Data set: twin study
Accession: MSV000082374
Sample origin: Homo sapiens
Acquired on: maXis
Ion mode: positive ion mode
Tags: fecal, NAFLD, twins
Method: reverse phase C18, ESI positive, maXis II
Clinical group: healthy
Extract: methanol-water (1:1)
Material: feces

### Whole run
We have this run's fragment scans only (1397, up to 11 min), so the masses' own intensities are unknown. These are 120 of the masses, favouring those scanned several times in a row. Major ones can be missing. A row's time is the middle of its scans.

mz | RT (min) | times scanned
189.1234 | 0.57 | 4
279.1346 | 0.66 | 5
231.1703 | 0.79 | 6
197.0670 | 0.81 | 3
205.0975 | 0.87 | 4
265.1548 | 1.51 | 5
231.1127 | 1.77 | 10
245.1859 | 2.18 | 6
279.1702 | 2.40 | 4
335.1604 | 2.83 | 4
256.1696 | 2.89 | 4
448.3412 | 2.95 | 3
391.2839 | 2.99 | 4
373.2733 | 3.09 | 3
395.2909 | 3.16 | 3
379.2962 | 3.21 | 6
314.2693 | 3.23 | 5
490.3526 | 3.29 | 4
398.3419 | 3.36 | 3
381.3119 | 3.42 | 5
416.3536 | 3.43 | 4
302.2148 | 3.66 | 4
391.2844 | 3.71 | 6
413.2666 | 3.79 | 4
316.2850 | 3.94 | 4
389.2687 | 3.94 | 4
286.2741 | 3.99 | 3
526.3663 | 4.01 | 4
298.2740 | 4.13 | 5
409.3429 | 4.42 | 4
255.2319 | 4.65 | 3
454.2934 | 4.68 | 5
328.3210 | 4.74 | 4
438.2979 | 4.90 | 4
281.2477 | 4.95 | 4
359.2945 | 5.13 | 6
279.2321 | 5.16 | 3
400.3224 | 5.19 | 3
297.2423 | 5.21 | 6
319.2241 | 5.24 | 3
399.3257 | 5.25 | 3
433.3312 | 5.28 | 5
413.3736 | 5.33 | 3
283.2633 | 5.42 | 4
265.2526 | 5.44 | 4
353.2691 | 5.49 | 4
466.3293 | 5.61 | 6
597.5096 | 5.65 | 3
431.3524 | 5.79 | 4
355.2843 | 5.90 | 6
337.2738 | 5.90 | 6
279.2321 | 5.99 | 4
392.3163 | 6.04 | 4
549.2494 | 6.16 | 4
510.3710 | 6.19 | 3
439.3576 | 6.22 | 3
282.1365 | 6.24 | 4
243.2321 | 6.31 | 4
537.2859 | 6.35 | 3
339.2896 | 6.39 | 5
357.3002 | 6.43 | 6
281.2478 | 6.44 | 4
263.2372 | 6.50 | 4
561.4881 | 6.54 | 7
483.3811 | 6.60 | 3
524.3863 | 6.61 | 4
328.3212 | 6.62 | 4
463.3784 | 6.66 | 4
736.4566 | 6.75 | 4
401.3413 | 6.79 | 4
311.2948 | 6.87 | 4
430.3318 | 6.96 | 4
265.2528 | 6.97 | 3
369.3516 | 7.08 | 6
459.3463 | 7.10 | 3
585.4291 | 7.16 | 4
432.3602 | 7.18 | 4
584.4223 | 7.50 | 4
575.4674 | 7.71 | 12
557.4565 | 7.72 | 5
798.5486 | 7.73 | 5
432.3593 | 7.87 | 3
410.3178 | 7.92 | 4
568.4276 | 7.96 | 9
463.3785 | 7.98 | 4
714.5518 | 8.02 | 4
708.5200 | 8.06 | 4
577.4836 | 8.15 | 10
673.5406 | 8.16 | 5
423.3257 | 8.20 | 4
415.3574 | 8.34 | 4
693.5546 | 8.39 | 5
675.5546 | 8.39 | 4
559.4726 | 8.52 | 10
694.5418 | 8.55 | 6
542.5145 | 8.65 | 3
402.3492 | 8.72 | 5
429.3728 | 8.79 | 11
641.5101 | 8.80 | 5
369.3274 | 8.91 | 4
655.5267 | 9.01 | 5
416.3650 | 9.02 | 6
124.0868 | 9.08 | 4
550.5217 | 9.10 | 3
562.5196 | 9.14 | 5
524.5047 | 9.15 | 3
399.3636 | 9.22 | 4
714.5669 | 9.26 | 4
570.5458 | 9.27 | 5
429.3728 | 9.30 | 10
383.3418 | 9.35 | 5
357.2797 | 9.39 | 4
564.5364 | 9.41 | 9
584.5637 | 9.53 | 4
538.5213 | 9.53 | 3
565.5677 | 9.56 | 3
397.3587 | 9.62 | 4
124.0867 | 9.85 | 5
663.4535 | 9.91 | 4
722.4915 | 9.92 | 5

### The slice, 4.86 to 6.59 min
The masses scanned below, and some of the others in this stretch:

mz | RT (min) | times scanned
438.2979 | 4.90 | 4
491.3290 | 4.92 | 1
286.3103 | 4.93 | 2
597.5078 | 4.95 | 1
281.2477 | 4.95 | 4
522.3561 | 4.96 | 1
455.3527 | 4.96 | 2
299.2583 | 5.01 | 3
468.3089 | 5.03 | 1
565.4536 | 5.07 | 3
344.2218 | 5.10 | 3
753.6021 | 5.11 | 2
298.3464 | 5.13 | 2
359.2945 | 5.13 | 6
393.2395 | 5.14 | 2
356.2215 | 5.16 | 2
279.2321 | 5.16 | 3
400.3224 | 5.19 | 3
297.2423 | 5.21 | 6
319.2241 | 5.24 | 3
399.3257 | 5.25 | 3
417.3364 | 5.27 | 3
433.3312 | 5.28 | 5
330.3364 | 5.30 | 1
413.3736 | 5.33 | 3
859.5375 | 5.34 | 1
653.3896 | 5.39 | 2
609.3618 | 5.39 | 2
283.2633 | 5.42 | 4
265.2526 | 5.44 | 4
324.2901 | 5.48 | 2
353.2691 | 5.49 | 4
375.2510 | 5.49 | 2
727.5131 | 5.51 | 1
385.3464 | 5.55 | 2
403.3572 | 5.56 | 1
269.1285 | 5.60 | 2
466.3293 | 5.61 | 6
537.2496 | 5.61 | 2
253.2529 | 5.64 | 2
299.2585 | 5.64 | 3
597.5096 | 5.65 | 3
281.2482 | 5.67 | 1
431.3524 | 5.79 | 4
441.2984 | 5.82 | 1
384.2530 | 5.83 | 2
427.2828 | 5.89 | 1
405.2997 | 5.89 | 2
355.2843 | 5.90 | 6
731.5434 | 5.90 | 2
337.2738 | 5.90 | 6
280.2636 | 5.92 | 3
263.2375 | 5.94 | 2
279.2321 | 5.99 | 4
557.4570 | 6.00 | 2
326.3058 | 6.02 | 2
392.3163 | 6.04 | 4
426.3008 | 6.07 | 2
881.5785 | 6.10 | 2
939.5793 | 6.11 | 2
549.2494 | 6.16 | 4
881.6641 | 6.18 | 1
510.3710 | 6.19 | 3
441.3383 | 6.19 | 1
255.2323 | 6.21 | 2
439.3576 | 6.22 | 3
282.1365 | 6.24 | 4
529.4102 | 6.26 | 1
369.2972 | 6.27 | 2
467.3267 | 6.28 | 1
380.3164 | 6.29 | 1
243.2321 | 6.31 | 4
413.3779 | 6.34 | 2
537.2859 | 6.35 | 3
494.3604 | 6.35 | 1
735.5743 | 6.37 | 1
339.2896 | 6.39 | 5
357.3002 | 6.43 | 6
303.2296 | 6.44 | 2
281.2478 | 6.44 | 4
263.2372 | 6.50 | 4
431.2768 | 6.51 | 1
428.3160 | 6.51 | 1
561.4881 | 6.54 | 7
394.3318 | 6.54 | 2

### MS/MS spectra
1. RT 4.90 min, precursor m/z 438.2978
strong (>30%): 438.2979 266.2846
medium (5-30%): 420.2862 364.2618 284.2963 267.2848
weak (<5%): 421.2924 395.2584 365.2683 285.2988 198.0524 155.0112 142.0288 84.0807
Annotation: Lipid LPE O-16:1 (C21H44NO6P, [M+H]+); chains and positions are not fixed.
Peak formulas, by exact mass:
- 438.2979 C21H45NO6P+ (precursor)
- 420.2862 C21H43NO5P+ (loss of H2O)
- 364.2618 C18H39NO4P+ (loss of C3H6O2)
- 266.2846 C18H36N+ (loss of C3H9O6P)
- 198.0524 C5H13NO5P+
- 155.0112 C3H8O5P+

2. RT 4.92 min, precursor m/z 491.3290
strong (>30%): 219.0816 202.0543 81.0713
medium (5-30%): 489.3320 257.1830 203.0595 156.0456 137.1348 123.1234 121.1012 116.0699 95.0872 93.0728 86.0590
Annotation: Fragments with one fitting formula: 121.1012 C9H13+, 116.0699 C5H10NO2+.

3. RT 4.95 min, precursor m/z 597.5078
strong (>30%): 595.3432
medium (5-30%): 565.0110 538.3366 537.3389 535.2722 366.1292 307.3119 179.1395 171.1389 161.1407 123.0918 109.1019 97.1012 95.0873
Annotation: Best ion formula, uncertain: C36H69O6+. A better scan would help confirm this. Much of the strong signal is not assigned to this ion.

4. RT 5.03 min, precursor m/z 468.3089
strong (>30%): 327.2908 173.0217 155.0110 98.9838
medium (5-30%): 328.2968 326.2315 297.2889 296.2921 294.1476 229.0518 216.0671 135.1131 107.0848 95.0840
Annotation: lysophosphatidylethanolamine; LPE 17:0; C22H46NO7P; [M+H]+.
Peak formulas, by exact mass:
- 327.2908 C20H39O3+ (loss of C2H8NO4P)
- 294.1476 C12H25NO5P+ (loss of C10H22O2)
- 173.0217 C3H10O6P+
- 155.0110 C3H8O5P+
- 107.0848 C8H11+
- 98.9838 H4O4P+

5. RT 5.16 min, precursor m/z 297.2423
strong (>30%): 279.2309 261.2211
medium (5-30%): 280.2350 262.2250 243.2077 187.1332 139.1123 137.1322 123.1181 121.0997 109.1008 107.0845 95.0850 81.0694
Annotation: The ion is C18H33O3+.
Peak formulas, by exact mass:
- 279.2309 C18H31O2+ (loss of H2O)
- 261.2211 C18H29O+ (loss of 2 H2O)
- 187.1332 C10H19O3+ (loss of C8H14)
- 139.1123 C9H15O+ (loss of C9H18O2)
- 137.1322 C10H17+ (loss of C8H16O3)
- 109.1008 C8H13+ (loss of C10H20O3)
- 95.0850 C7H11+
- 81.0694 C6H9+

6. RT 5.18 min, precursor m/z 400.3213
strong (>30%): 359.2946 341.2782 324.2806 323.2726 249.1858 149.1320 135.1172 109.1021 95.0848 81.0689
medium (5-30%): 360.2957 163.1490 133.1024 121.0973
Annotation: The ion is C26H42NO2+. Likely class: Steroids and steroid derivatives.
Peak formulas, by exact mass:
- 359.2946 C24H39O2+ (loss of C2H3N)
- 324.2806 C24H36+•
- 323.2726 C24H35+ (loss of C2H7NO2)
- 249.1858 C16H25O2+ (loss of C10H17N)
- 163.1490 C12H19+
- 149.1320 C11H17+
- 135.1172 C10H15+
- 109.1021 C8H13+
- 95.0848 C7H11+

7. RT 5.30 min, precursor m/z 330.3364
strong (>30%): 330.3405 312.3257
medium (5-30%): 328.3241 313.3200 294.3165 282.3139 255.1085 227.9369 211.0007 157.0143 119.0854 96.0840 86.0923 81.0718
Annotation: The ion is C20H44NO2+.

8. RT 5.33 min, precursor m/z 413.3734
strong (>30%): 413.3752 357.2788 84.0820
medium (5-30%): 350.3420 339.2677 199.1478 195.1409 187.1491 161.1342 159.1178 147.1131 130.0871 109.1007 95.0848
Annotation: Best ion formula, uncertain: C24H49N2O3+.

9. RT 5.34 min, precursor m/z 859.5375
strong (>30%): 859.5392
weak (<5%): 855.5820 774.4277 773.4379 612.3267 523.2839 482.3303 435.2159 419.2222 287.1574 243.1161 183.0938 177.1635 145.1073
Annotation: No annotation.

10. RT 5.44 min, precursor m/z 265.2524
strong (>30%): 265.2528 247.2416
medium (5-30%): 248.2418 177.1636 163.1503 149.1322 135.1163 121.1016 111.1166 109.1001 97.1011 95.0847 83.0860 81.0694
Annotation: The ion is C18H33O+. Likely class: Fatty Acyls.
Peak formulas, by exact mass:
- 265.2528 C18H33O+ (precursor)
- 247.2416 C18H31+ (loss of H2O)
- 177.1636 C13H21+ (loss of C5H12O)
- 149.1322 C11H17+ (loss of C7H16O)
- 135.1163 C10H15+ (loss of C8H18O)
- 121.1016 C9H13+ (loss of C9H20O)
- 111.1166 C8H15+ (loss of C10H18O)
- 97.1011 C7H13+ (loss of C11H20O)
- 95.0847 C7H11+ (loss of C11H22O)
- 83.0860 C6H11+ (loss of C12H22O)
- 81.0694 C6H9+ (loss of C12H24O)

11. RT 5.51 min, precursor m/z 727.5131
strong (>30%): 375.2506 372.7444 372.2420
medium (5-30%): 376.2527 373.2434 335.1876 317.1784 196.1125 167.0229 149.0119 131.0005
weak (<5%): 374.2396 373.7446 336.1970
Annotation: The ion is C42H72NaO8+.
Peak formulas, by exact mass:
- 375.2506 C21H36NaO4+

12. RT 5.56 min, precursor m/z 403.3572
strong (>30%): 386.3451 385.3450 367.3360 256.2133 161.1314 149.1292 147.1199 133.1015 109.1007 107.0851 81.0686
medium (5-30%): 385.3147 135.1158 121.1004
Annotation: The ion is C27H47O2+.

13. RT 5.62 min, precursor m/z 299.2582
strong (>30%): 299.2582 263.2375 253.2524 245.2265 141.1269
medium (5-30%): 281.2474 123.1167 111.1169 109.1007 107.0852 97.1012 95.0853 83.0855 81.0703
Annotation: The ion is C18H35O3+. Likely class: Fatty Acyls.
Peak formulas, by exact mass:
- 299.2582 C18H35O3+ (precursor)
- 281.2474 C18H33O2+ (loss of H2O)
- 263.2375 C18H31O+ (loss of 2 H2O)
- 253.2524 C17H33O+ (loss of CH2O2)
- 245.2265 C18H29+ (loss of 3 H2O)
- 141.1269 C9H17O+ (loss of C9H18O2)
- 123.1167 C9H15+ (loss of C9H20O3)
- 111.1169 C8H15+ (loss of C10H20O3)
- 109.1007 C8H13+ (loss of C10H22O3)
- 107.0852 C8H11+
- 97.1012 C7H13+
- 95.0853 C7H11+
- 83.0855 C6H11+
- 81.0703 C6H9+

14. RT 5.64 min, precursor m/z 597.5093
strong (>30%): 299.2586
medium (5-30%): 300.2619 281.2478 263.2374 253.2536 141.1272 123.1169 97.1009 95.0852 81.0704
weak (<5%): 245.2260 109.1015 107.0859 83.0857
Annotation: The ion is C36H69O6+. Likely class: Fatty Acyls.
Peak formulas, by exact mass:
- 299.2586 C18H35O3+
- 281.2478 C18H33O2+
- 263.2374 C18H31O+
- 253.2536 C17H33O+
- 141.1272 C9H17O+
- 123.1169 C9H15+
- 97.1009 C7H13+
- 95.0852 C7H11+
- 81.0704 C6H9+

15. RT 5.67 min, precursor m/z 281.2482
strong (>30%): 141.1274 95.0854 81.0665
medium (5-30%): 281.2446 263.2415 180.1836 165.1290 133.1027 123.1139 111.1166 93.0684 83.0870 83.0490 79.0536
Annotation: The ion is C18H33O2+.
Peak formulas, by exact mass:
- 281.2446 C18H33O2+ (precursor)
- 141.1274 C9H17O+ (loss of C9H16O)
- 111.1166 C8H15+ (loss of C10H18O2)
- 95.0854 C7H11+ (loss of C11H22O2)
- 83.0490 C5H7O+ (loss of C13H26O)
- 79.0536 C6H7+

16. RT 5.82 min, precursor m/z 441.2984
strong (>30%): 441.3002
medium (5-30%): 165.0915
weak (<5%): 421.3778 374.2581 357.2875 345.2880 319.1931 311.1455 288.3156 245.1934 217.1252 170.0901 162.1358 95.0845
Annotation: Fragments with one fitting formula: 165.0915 C10H13O2+.

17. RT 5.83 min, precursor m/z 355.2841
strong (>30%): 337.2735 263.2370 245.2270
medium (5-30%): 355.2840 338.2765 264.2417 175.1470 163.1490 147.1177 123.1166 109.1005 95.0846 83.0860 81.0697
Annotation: [M+H]+ of MG 18:2, C21H38O4; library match, given at the level the spectrum supports. Belongs to monoacylglycerol.
Peak formulas, by exact mass:
- 355.2840 C21H39O4+ (precursor)
- 337.2735 C21H37O3+ (loss of H2O)
- 263.2370 C18H31O+ (loss of C3H8O3)
- 245.2270 C18H29+
- 163.1490 C12H19+ (loss of C9H20O4)
- 147.1177 C11H15+
- 123.1166 C9H15+
- 109.1005 C8H13+
- 95.0846 C7H11+
- 83.0860 C6H11+
- 81.0697 C6H9+

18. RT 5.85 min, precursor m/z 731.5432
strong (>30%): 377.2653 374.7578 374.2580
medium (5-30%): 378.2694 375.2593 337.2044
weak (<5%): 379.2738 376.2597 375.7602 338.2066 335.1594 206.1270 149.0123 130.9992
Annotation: Comes out with scan 17, and the two masses fit one molecule, C21H38O4, as [M+H]+ there and [2M+Na]+ here. Lipid MG 18:2 (C21H38O4, [2M+Na]+); chains and positions are not fixed. This ion alone may not settle the call.
Peak formulas, by exact mass:
- 377.2653 C21H38NaO4+

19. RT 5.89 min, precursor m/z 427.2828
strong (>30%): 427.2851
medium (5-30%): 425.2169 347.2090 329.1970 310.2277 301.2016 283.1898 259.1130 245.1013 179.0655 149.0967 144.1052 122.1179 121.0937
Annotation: Fragments with one fitting formula: 149.0967 C10H13O+.

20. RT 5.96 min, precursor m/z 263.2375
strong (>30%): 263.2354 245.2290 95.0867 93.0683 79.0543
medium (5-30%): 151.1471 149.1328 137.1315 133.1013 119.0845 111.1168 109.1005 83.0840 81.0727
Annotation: Fragments with one fitting formula: 149.1328 C11H17+, 133.1013 C10H13+, 111.1168 C8H15+, 109.1005 C8H13+, 79.0543 C6H7+.

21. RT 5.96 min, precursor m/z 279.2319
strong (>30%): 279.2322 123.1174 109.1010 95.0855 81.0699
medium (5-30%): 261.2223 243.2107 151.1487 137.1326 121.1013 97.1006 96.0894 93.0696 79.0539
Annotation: [M+H]+ of C18H30O2. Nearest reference: FA 18:3; the fit is partial. Class: fatty acid.
Peak formulas, by exact mass:
- 279.2322 C18H31O2+ (precursor)
- 261.2223 C18H29O+ (loss of H2O)
- 243.2107 C18H27+ (loss of 2 H2O)
- 151.1487 C11H19+ (loss of C7H12O2)
- 137.1326 C10H17+ (loss of C8H14O2)
- 123.1174 C9H15+ (loss of C9H16O2)
- 121.1013 C9H13+ (loss of C9H18O2)
- 109.1010 C8H13+ (loss of C10H18O2)
- 97.1006 C7H13+ (loss of C11H18O2)
- 95.0855 C7H11+ (loss of C11H20O2)
- 93.0696 C7H9+ (loss of C11H22O2)
- 81.0699 C6H9+ (loss of C12H22O2)
- 79.0539 C6H7+

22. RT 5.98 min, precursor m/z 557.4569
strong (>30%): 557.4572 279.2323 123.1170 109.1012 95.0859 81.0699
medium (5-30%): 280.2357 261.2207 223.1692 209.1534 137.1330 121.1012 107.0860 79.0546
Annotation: Comes out with scan 21, and the two masses fit one molecule, C18H30O2, as [M+H]+ there and [2M+H]+ here. So this ion is probably C36H61O4+.
Peak formulas, by exact mass:
- 557.4572 C36H61O4+ (precursor)
- 279.2323 C18H31O2+
- 261.2207 C18H29O+
- 223.1692 C14H23O2+
- 209.1534 C13H21O2+
- 137.1330 C10H17+
- 123.1170 C9H15+
- 121.1012 C9H13+
- 109.1012 C8H13+
- 107.0860 C8H11+
- 95.0859 C7H11+
- 81.0699 C6H9+
- 79.0546 C6H7+

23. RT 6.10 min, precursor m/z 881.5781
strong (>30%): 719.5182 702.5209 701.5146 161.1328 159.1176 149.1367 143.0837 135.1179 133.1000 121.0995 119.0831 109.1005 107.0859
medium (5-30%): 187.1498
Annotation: Best ion formula, uncertain: C52H81O11+.
Peak formulas, by exact mass:
- 701.5146 C46H69O5+ (loss of C6H12O6)
- 161.1328 C12H17+
- 159.1176 C12H15+
- 109.1005 C8H13+
- 107.0859 C8H11+

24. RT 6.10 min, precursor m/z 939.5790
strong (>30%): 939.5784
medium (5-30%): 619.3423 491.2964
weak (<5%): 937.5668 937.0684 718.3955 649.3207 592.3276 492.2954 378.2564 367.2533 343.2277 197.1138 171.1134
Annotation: No confident match or formula.

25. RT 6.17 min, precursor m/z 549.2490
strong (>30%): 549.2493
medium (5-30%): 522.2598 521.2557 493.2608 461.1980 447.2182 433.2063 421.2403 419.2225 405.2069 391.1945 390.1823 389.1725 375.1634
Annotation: Mass differences fit CO to 521.2557.

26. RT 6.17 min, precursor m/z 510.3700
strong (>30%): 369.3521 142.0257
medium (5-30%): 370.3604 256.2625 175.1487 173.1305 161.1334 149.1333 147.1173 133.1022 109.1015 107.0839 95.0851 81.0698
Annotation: C29H52NO4P, [M+H]+: CC(C)CCCC(C)C1CCC2C3CC=C4CC(OP(=O)(O)OCCN)CCC4(C)C3CCC12C or an isomer (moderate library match).
Peak formulas, by exact mass:
- 369.3521 C27H45+ (loss of C2H8NO4P)
- 175.1487 C13H19+
- 161.1334 C12H17+
- 149.1333 C11H17+
- 147.1173 C11H15+
- 142.0257 C2H9NO4P+
- 133.1022 C10H13+
- 109.1015 C8H13+
- 95.0851 C7H11+
- 81.0698 C6H9+

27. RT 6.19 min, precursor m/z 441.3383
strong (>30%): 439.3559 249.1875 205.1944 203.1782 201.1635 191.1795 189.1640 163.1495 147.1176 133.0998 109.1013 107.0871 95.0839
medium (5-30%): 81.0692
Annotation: Fragments with one fitting formula: 147.1176 C11H15+, 109.1013 C8H13+, 81.0692 C6H9+.

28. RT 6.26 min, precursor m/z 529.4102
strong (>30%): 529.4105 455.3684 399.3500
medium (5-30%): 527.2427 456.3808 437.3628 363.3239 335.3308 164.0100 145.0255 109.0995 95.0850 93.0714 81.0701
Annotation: Best ion formula, uncertain: C30H57O7+.

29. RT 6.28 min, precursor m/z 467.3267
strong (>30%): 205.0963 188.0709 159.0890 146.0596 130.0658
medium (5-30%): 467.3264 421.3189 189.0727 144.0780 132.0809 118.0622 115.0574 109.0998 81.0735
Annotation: C29H43N2O3+; most likely C29H42N2O3 as [M+H]+. No structure assigned. Likely class: Carboxylic acids and derivatives.
Peak formulas, by exact mass:
- 467.3264 C29H43N2O3+ (precursor)
- 205.0963 C11H13N2O2+
- 188.0709 C11H10NO2+
- 146.0596 C9H8NO+
- 132.0809 C9H10N+
- 130.0658 C9H8N+

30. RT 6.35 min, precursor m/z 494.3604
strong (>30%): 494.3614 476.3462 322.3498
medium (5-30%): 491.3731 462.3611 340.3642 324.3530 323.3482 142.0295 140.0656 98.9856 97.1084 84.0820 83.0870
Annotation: The ion is C25H53NO6P+.

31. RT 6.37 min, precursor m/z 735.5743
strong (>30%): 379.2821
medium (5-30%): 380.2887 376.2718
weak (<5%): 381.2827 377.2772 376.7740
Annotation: The ion is C42H80NaO8+. Likely class: Glycerolipids.
Peak formulas, by exact mass:
- 379.2821 C21H40NaO4+

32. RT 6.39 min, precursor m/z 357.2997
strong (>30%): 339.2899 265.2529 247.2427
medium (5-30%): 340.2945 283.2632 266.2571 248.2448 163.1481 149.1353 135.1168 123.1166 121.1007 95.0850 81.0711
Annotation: Tentative: MG 18:1 (C21H40O4, [M+H]+). Belongs to monoacylglycerol.
Peak formulas, by exact mass:
- 339.2899 C21H39O3+ (loss of H2O)
- 283.2632 C18H35O2+ (loss of C3H6O2)
- 265.2529 C18H33O+ (loss of C3H8O3)
- 247.2427 C18H31+
- 163.1481 C12H19+
- 135.1168 C10H15+
- 123.1166 C9H15+
- 121.1007 C9H13+
- 95.0850 C7H11+

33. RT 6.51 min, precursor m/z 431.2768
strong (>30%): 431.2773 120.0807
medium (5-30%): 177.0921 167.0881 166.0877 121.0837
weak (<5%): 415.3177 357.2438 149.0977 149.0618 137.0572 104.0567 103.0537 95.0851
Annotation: Fragments with one fitting formula: 120.0807 C8H10N+, 103.0537 C8H7+, 95.0851 C7H11+.

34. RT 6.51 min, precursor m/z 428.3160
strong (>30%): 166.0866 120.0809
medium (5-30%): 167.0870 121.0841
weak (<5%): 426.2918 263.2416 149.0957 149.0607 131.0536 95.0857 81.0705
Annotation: FA 18:2 amide of phenylalanine, C27H41NO3, [M+H]+ (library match). The chain is known only by its carbons and double bonds. Class: N-acyl amide.
Peak formulas, by exact mass:
- 166.0866 C9H12NO2+
- 149.0607 C9H9O2+
- 120.0809 C8H10N+
- 95.0857 C7H11+
- 81.0705 C6H9+

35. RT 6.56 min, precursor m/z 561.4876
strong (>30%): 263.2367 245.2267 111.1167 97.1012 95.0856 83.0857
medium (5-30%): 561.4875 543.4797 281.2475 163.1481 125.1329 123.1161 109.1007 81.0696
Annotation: The ion is C36H65O4+. Likely class: Fatty Acyls.
Peak formulas, by exact mass:
- 561.4875 C36H65O4+ (precursor)
- 543.4797 C36H63O3+ (loss of H2O)
- 281.2475 C18H33O2+
- 263.2367 C18H31O+
- 245.2267 C18H29+
- 163.1481 C12H19+
- 125.1329 C9H17+
- 123.1161 C9H15+
- 111.1167 C8H15+
- 109.1007 C8H13+
- 97.1012 C7H13+
- 95.0856 C7H11+
- 83.0857 C6H11+
- 81.0696 C6H9+

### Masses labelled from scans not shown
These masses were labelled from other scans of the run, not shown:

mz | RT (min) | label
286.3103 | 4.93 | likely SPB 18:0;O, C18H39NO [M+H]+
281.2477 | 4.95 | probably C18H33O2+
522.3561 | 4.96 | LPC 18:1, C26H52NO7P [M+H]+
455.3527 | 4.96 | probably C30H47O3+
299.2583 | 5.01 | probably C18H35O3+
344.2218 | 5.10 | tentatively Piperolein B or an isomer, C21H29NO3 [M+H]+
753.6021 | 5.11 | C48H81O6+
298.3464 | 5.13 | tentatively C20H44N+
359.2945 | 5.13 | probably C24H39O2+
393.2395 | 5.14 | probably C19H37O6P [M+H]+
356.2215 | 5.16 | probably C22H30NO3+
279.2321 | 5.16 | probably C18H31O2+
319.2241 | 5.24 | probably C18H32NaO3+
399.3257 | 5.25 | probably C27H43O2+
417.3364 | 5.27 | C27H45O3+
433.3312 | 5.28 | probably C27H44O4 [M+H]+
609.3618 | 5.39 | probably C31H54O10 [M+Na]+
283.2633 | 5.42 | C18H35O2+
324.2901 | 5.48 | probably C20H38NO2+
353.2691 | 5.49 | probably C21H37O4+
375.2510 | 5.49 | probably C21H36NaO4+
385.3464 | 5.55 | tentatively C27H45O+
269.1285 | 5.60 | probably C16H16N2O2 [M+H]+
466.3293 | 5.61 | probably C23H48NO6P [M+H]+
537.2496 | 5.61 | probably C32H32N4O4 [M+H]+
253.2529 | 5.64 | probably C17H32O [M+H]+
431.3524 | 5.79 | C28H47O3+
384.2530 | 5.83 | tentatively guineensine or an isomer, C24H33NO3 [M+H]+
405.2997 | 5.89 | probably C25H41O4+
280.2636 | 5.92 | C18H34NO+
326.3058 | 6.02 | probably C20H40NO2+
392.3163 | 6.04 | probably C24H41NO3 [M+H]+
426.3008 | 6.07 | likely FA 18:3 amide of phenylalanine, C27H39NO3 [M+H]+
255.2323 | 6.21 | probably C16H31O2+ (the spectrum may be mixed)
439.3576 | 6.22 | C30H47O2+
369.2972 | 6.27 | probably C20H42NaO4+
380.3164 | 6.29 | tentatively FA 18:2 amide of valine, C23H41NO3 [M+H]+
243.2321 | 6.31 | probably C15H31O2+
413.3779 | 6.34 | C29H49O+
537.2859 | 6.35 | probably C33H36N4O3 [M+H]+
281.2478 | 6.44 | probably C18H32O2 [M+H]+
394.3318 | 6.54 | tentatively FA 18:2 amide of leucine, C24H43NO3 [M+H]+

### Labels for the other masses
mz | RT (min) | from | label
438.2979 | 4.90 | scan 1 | LPE O-16:1, C21H44NO6P [M+H]+
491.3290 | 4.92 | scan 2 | unknown
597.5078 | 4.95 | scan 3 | tentatively C36H69O6+ (the spectrum may be mixed)
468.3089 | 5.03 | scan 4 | LPE 17:0, C22H46NO7P [M+H]+
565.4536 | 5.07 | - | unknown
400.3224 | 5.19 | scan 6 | C26H42NO2+
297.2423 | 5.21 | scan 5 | C18H33O3+
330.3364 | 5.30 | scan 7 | probably C20H44NO2+
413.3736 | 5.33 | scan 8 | tentatively C24H49N2O3+
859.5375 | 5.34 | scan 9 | unknown
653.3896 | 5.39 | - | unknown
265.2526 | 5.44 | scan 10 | C18H33O+
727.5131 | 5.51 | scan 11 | C42H72NaO8+
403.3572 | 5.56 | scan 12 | probably C27H47O2+
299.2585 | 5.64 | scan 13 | C18H35O3+
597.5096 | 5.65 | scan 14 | C36H69O6+
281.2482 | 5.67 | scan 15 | C18H33O2+
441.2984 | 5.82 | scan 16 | unknown
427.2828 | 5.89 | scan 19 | unknown
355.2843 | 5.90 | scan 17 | putatively MG 18:2, C21H38O4 [M+H]+
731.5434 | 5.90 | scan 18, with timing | probably [2M+Na]+ of the molecule that gives 355.2843 (putatively MG 18:2)
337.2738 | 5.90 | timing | probably [M+H-H2O]+ of the molecule that gives 355.2843 (putatively MG 18:2)
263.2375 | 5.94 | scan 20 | unknown
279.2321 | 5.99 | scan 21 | tentatively FA 18:3 or an isomer, C18H30O2 [M+H]+
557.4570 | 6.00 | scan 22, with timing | probably [2M+H]+ of the molecule that gives 279.2321 (tentatively FA 18:3 or an isomer)
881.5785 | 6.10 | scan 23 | tentatively C52H81O11+
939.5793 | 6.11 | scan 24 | unknown
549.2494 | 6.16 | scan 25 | unknown
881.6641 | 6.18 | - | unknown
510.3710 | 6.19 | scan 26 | tentatively CC(C)CCCC(C)C1CCC2C3CC=C4CC(OP(=O)(O)OCCN)CCC4(C)C3CCC12C or an isomer, C29H52NO4P [M+H]+
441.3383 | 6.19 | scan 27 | unknown
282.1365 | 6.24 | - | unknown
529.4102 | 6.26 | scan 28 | tentatively C30H57O7+
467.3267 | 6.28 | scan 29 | probably C29H42N2O3 [M+H]+
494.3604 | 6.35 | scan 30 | probably C25H53NO6P+
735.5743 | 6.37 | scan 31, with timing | probably [2M+Na]+ of the molecule that gives 357.3002 (tentatively MG 18:1 or an isomer)
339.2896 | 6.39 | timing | probably [M+H-H2O]+ of the molecule that gives 357.3002 (tentatively MG 18:1 or an isomer)
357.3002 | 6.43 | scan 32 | tentatively MG 18:1 or an isomer, C21H40O4 [M+H]+
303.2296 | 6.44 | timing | probably [M+Na]+ of the molecule that gives 281.2478 (C18H32O2)
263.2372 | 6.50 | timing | probably [M+H-H2O]+ of the molecule that gives 281.2478 (C18H32O2)
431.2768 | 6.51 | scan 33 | unknown
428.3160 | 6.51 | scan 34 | putatively FA 18:2 amide of phenylalanine, C27H41NO3 [M+H]+
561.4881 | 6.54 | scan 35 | C36H65O4+

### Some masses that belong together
- At 5.90 min, 3 masses probably come from one molecule, putatively MG 18:2 (C21H38O4): 355.2843 [M+H]+, 337.2738 [M+H-H2O]+ and 731.5434 [2M+Na]+.
- At 5.99 min, 2 masses probably come from one molecule, tentatively FA 18:3 or an isomer (C18H30O2): 279.2321 [M+H]+ and 557.4570 [2M+H]+.
- At 6.43 min, 3 masses probably come from one molecule, tentatively MG 18:1 or an isomer (C21H40O4): 357.3002 [M+H]+, 339.2896 [M+H-H2O]+ and 735.5743 [2M+Na]+.
- At 6.44 min, 3 masses probably come from one molecule, C18H32O2: 281.2478 [M+H]+, 303.2296 [M+Na]+ and 263.2372 [M+H-H2O]+.